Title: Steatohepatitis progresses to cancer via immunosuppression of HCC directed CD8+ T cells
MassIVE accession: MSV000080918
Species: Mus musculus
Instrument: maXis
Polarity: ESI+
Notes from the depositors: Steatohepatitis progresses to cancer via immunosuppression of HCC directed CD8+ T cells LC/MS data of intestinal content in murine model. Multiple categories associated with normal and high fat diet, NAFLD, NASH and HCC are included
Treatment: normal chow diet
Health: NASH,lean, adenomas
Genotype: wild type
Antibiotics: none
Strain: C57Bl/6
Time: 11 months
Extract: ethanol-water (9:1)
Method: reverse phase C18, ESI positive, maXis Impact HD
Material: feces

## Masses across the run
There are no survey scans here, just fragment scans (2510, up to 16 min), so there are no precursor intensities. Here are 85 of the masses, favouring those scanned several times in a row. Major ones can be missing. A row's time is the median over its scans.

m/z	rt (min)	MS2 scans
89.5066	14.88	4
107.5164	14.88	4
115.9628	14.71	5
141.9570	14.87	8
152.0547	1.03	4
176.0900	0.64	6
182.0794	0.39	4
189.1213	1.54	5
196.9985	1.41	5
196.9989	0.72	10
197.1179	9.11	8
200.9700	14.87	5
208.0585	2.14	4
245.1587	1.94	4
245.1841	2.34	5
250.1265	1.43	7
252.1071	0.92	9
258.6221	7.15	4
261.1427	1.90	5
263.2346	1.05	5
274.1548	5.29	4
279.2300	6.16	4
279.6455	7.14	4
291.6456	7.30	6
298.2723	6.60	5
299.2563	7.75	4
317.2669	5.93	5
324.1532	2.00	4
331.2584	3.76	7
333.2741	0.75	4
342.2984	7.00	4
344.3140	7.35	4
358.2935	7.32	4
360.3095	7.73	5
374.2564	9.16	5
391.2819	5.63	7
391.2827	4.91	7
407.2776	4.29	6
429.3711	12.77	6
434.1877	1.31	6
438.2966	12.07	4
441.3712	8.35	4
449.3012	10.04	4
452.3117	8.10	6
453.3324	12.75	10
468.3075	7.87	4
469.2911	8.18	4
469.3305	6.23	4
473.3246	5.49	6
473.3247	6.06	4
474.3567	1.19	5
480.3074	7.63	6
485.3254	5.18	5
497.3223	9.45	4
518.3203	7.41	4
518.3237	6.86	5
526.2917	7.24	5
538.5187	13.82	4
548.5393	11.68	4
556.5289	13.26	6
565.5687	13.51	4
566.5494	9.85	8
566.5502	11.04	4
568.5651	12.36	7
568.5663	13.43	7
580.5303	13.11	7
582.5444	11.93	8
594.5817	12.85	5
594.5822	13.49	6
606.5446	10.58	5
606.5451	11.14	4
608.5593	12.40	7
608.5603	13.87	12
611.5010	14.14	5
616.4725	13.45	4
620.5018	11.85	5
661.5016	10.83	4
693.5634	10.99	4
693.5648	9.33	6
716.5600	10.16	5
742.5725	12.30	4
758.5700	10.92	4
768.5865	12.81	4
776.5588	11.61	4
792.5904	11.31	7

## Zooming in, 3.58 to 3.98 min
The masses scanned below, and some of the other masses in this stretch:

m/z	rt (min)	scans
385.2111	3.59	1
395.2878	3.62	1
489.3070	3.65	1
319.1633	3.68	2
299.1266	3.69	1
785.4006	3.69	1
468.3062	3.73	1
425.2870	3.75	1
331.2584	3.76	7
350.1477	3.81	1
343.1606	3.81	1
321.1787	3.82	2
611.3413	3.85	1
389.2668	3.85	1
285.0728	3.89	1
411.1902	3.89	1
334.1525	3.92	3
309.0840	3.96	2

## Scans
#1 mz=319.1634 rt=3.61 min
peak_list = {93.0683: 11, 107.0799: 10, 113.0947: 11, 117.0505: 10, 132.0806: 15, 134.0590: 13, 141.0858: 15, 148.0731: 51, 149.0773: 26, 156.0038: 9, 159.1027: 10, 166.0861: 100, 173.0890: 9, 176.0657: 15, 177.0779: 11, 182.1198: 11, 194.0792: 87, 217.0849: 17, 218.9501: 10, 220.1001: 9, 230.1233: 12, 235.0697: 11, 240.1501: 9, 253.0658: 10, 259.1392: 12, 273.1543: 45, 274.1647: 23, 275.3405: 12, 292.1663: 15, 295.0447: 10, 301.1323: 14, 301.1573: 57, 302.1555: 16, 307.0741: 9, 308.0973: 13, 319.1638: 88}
Likely formula C17H22N2O4 ([M+H]+, ion C17H23N2O4+).
Assigned peaks:
319.1638 precursor
235.0697 C11H11N2O4+ loss of C6H12
217.0849 C13H13O3+
194.0792 C10H12NO3+
173.0890 C7H13N2O3+
166.0861 C9H12NO2+
148.0731 C9H10NO+
134.0590 C8H8NO+
132.0806 C9H10N+
113.0947 C7H13O+
107.0799 C3H11N2O2+
93.0683 C7H9+

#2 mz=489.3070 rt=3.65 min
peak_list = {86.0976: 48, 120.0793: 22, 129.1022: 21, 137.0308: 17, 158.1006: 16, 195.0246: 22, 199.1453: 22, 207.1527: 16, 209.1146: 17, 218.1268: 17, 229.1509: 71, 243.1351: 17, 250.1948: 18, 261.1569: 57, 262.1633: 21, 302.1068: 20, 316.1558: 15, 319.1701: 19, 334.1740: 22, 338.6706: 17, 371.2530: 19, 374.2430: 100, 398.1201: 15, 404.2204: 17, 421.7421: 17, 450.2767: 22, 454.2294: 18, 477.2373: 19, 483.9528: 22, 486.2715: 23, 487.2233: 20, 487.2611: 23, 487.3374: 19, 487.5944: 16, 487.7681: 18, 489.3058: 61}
Tentative composition C26H41N4O5+. This scan alone may not settle the call.
Assigned peaks:
489.3058 precursor
334.1740 C17H24N3O4+
262.1633 C12H24NO5+
261.1569 C15H21N2O2+
243.1351 C16H19O2+
229.1509 C11H21N2O3+
218.1268 C12H16N3O+
209.1146 C12H17O3+
199.1453 C15H19+
129.1022 C6H13N2O+
120.0793 C8H10N+

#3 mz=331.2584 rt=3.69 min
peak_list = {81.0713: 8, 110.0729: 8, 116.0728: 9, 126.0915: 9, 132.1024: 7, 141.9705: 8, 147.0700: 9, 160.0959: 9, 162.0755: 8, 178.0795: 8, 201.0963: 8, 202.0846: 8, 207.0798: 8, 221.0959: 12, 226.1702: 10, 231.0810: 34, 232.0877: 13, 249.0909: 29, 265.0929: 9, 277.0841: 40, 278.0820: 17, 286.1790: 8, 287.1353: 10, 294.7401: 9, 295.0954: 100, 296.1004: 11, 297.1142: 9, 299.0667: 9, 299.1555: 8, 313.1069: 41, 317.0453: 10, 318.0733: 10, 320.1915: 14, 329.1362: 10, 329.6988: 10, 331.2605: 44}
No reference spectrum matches. No confident formula. Low-mass fragments fit 132.1024 C6H14NO2+, 126.0915 C7H12NO+.

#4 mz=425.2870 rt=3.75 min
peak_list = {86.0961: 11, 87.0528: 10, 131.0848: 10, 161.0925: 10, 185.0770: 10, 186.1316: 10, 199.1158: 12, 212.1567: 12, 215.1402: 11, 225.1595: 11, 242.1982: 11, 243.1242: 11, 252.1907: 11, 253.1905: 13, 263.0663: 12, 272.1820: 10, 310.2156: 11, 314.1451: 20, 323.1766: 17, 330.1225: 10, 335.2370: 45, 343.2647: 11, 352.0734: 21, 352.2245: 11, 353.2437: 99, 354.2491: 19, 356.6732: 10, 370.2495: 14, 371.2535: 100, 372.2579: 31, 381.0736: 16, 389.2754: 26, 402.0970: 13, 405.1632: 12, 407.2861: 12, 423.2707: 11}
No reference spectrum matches. No confident formula. Mass differences fit 3 H2O to 371.2535. Low-mass fragments fit 131.0848 C10H11+, 86.0961 C5H12N+.

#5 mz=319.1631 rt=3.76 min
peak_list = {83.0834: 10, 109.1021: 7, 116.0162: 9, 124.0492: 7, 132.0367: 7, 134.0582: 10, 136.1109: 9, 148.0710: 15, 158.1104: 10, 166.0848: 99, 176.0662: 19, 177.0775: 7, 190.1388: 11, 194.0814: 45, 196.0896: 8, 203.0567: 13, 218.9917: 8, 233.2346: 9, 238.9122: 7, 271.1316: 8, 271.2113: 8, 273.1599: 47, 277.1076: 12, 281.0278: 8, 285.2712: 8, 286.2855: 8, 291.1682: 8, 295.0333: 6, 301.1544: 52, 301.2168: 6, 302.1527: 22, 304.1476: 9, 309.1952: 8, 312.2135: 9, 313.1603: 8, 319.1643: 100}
Tentative composition C17H23N2O4+.
Ranked candidates for C17H22N2O4 [M+H]+:
CCc1c(Cc2[nH]c(C(=O)O)c(C)c2CC)[nH]c(C(=O)O)c1C, p=0.33
something else, p=0.67
Assigned peaks:
319.1643 precursor
301.1544 C17H21N2O3+ loss of H2O
291.1682 C16H23N2O3+ loss of CO
273.1599 C16H21N2O2+ loss of CH2O2
194.0814 C10H12NO3+
166.0848 C9H12NO2+
136.1109 C9H14N+
134.0582 C8H8NO+
83.0834 C6H11+

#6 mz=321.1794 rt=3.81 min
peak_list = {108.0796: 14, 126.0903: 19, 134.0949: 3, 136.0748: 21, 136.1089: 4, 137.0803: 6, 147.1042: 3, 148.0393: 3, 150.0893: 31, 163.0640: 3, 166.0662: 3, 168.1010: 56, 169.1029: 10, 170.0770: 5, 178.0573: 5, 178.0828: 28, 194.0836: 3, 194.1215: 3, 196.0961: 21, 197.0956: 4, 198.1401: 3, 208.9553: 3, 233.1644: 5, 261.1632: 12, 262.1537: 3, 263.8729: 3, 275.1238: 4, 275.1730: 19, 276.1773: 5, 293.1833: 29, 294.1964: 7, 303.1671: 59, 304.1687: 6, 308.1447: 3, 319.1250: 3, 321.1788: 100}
Likely formula C17H24N2O4 ([M+H]+, ion C17H25N2O4+).
Assigned peaks:
321.1788 precursor
303.1671 C17H23N2O3+ loss of H2O
293.1833 C16H25N2O3+ loss of CO
275.1730 C16H23N2O2+ loss of CH2O2
275.1238 C16H19O4+ loss of CH6N2
233.1644 C14H21N2O+ loss of C3H4O3
197.0956 C14H13O+
196.0961 C10H14NO3+
168.1010 C9H14NO2+
150.0893 C9H12NO+
148.0393 C8H6NO2+
136.0748 C8H10NO+
134.0949 C9H12N+
126.0903 C7H12NO+
108.0796 C7H10N+

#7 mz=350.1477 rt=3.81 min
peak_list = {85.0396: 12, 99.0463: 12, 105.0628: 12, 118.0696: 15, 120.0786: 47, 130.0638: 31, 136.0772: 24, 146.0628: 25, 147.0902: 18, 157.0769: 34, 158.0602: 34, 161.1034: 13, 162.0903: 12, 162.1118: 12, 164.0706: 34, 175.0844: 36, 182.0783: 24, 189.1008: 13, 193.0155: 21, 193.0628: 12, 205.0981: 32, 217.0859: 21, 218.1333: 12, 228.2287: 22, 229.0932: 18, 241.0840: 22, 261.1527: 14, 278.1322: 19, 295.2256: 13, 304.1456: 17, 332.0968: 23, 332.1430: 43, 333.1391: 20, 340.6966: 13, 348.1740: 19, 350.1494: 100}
Tentative composition C20H20N3O3+.

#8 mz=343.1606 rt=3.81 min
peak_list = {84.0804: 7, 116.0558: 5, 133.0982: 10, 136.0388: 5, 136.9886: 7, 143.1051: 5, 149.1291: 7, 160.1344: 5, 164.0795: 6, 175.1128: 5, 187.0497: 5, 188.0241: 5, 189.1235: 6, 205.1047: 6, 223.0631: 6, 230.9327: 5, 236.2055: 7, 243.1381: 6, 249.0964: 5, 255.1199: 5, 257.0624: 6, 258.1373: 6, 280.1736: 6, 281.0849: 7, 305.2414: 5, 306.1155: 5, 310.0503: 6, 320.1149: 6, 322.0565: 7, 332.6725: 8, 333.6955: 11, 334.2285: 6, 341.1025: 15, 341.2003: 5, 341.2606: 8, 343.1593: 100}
Appears at about the same time as scan 6, and the two masses fit one molecule, C17H24N2O4, as [M+H]+ there and [M+Na]+ here. Without that clue: Tentative composition C19H23N2O4+. This scan alone may not settle the call.

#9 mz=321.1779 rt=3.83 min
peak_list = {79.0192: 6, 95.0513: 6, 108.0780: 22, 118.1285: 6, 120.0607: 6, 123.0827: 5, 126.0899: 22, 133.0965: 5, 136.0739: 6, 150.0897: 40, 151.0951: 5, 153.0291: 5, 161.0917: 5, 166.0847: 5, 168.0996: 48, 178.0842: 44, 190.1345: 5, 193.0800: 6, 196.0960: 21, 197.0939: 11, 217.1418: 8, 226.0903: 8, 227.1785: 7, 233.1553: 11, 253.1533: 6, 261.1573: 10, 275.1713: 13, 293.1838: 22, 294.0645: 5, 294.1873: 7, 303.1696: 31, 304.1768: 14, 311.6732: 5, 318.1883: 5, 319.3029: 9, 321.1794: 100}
Likely formula C17H24N2O4 ([M+H]+, ion C17H25N2O4+).
Assigned peaks:
321.1794 precursor
303.1696 C17H23N2O3+ loss of H2O
293.1838 C16H25N2O3+ loss of CO
275.1713 C16H23N2O2+ loss of CH2O2
261.1573 C15H21N2O2+ loss of C2H4O2
253.1533 C13H21N2O3+ loss of C4H4O
217.1418 C11H21O4+
197.0939 C14H13O+
196.0960 C10H14NO3+
178.0842 C10H12NO2+
168.0996 C9H14NO2+
166.0847 C9H12NO2+
161.0917 C6H13N2O3+
153.0291 C6H5N2O3+
150.0897 C9H12NO+
136.0739 C8H10NO+
133.0965 C5H13N2O2+
126.0899 C7H12NO+

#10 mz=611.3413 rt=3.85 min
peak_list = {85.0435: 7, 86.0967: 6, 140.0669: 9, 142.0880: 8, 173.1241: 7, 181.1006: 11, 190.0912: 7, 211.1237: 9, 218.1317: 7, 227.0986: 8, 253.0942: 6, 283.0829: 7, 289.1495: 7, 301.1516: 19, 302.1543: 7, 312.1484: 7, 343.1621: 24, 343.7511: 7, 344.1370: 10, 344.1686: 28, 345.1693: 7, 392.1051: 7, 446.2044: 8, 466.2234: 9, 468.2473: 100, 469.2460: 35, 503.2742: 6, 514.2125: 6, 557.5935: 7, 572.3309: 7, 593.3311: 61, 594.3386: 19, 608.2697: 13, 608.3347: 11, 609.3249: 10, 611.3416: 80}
Likely formula C33H46N4O7 ([M+H]+, ion C33H47N4O7+). This scan alone may not settle the call.
Ranked candidates for C33H46N4O7 [M+H]+:
CCC1C(C=C2NC(Cc3[nH]c(CC4NC(=O)C(C(C)O)=C4C)c(C)c3CCC(=O)O)=C(CCC(=O)O)C2C)NC(=O)C1C, p=0.06
CC=C1C(O)NC(Cc2[nH]c(C=c3[nH]c(=C(O)C4NC(=O)C(C)C4CC)c(C)c3CCC(=O)O)c(CCC(=O)O)c2C)C1C, p=0.05
something else, p=0.89
Assigned peaks:
611.3416 precursor
593.3311 C33H45N4O6+ loss of H2O
572.3309 C31H46N3O7+ loss of C2HN
469.2460 C30H33N2O3+
344.1686 C16H26NO7+
343.1621 C19H23N2O4+
312.1484 C21H18N3+
301.1516 C17H21N2O3+
253.0942 C15H13N2O2+
181.1006 C14H13+
86.0967 C5H12N+

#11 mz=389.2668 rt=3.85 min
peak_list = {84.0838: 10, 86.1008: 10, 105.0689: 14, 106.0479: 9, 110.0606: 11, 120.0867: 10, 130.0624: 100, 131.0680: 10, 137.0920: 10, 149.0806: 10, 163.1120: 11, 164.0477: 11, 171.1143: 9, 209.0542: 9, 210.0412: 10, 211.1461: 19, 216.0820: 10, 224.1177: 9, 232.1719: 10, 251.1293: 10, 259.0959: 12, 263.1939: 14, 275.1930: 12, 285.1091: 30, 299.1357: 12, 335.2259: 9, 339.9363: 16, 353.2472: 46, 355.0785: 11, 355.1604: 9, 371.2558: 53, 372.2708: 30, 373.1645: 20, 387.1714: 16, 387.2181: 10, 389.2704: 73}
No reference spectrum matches. No confident formula. Mass differences fit H2O to 371.2558, 2 H2O to 353.2472. Low-mass fragments fit 110.0606 C6H8NO+, 106.0479 C3H8NO3+.

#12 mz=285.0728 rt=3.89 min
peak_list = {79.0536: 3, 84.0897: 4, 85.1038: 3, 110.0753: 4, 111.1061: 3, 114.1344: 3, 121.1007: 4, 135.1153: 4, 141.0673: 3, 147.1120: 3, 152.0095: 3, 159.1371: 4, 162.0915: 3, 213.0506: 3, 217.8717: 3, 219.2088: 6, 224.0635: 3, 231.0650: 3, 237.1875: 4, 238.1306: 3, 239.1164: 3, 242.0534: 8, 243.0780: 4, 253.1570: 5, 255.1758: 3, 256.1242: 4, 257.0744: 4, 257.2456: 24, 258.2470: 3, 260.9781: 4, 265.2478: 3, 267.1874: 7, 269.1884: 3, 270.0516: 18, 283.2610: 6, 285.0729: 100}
The ion is C16H13O5+. This scan alone may not settle the call.

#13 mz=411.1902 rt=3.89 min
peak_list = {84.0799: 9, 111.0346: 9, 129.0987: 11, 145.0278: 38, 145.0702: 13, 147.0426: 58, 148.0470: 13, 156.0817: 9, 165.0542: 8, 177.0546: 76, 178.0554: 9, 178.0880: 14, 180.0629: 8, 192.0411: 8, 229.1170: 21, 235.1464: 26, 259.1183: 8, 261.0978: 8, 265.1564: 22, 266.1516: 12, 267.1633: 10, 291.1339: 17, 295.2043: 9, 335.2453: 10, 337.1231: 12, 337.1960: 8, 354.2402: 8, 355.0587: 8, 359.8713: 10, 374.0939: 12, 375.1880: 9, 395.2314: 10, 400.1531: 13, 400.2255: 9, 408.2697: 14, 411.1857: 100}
Tentative composition C23H27N2O5+. Likely class: Cinnamic acids and derivatives.
Ranked candidates for C23H26N2O5 [M+H]+:
COc1cc(C=CC(=O)NCCCCNC(=O)C=Cc2ccc(O)cc2)ccc1O, p=0.38
Coumaroyl feruloylputrescine, COc1cc(C=CC(=O)N(CCCCN)C(=O)C=Cc2ccc(O)cc2)ccc1O, p=0.04
something else, p=0.58
Assigned peaks:
411.1857 precursor
295.2043 C21H27O+
266.1516 C18H20NO+
265.1564 C19H21O+
235.1464 C18H19+
229.1170 C10H17N2O4+
180.0629 C9H10NO3+
177.0546 C10H9O3+
165.0542 C9H9O3+
147.0426 C9H7O2+
145.0278 C9H5O2+
84.0799 C5H10N+

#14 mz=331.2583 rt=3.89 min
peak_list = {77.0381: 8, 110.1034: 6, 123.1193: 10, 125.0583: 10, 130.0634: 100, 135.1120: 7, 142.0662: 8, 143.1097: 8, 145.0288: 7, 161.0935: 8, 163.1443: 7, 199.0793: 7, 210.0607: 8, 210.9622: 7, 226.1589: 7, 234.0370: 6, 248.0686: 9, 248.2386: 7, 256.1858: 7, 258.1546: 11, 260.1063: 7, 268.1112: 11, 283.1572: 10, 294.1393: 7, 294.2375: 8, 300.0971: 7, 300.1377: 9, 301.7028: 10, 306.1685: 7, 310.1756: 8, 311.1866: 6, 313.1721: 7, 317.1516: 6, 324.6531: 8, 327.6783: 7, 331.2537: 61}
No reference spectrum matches. Tentative formulas, best first: C17H35N2O4+, score 0.13. Low-mass fragments fit 77.0381 C6H5+.

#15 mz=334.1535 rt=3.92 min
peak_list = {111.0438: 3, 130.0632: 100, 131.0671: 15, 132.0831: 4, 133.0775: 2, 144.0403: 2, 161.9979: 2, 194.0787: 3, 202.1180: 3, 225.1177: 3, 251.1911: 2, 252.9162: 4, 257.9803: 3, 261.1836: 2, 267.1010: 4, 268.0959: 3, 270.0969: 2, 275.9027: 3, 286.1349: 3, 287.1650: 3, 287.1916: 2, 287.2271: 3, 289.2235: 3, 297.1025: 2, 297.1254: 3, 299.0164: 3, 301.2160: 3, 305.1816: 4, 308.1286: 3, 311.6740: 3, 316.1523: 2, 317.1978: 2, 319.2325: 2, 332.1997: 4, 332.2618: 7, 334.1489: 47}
Likely formula C20H19N3O2 ([M+H]+, ion C20H20N3O2+).
Assigned peaks:
334.1489 precursor
130.0632 C9H8N+

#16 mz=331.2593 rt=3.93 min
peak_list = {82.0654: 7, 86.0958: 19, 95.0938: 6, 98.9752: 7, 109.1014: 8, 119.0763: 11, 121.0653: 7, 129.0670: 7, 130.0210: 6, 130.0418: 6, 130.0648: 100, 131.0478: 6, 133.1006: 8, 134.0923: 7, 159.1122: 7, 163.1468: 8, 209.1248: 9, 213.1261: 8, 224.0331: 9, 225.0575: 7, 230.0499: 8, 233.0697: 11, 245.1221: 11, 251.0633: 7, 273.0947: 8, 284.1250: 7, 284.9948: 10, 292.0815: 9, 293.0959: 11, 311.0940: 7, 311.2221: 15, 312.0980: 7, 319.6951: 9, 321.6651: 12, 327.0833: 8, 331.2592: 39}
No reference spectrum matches. No confident formula. Low-mass fragments fit 133.1006 C10H13+, 130.0648 C9H8N+, 109.1014 C8H13+, 86.0958 C5H12N+, 82.0654 C5H8N+. Commonly read as 130.0648 (indole methylene), 86.0958 (leucine or isoleucine immonium), though other structures fit.

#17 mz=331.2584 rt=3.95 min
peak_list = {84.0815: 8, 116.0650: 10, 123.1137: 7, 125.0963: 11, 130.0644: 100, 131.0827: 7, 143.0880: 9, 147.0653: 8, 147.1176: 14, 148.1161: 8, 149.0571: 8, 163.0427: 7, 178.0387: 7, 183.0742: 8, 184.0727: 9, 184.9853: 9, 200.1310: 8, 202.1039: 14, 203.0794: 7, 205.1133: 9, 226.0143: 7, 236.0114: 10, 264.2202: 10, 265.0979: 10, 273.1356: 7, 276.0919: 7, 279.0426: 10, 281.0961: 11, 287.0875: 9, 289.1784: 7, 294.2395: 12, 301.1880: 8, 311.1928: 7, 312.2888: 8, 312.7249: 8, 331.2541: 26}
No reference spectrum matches. Tentative formulas, best first: C17H35N2O4+, score 0.15. Low-mass fragments fit 130.0644 C9H8N+, 125.0963 C8H13O+, 84.0815 C5H10N+. Commonly read as 130.0644 (indole methylene), though other structures fit.

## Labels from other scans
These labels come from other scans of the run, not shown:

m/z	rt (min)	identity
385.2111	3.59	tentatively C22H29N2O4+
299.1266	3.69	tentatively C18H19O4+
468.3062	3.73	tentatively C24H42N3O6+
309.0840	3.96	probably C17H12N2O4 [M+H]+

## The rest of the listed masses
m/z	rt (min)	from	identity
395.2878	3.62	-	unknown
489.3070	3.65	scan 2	tentatively C26H41N4O5+
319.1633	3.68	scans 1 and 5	probably C17H22N2O4 [M+H]+
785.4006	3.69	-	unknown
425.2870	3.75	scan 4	unknown
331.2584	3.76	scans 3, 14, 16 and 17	unknown
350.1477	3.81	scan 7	tentatively C20H20N3O3+
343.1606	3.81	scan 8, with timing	tentatively C19H23N2O4+, though it may just be [M+Na]+ of the molecule that gives 321.1787 (C17H24N2O4)
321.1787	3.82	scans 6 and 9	probably C17H24N2O4 [M+H]+
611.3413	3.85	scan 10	probably C33H46N4O7 [M+H]+
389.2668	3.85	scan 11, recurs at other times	unknown (perhaps background, or a peak's tail)
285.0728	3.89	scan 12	probably C16H13O5+
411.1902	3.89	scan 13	tentatively C23H27N2O5+
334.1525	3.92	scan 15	probably C20H19N3O2 [M+H]+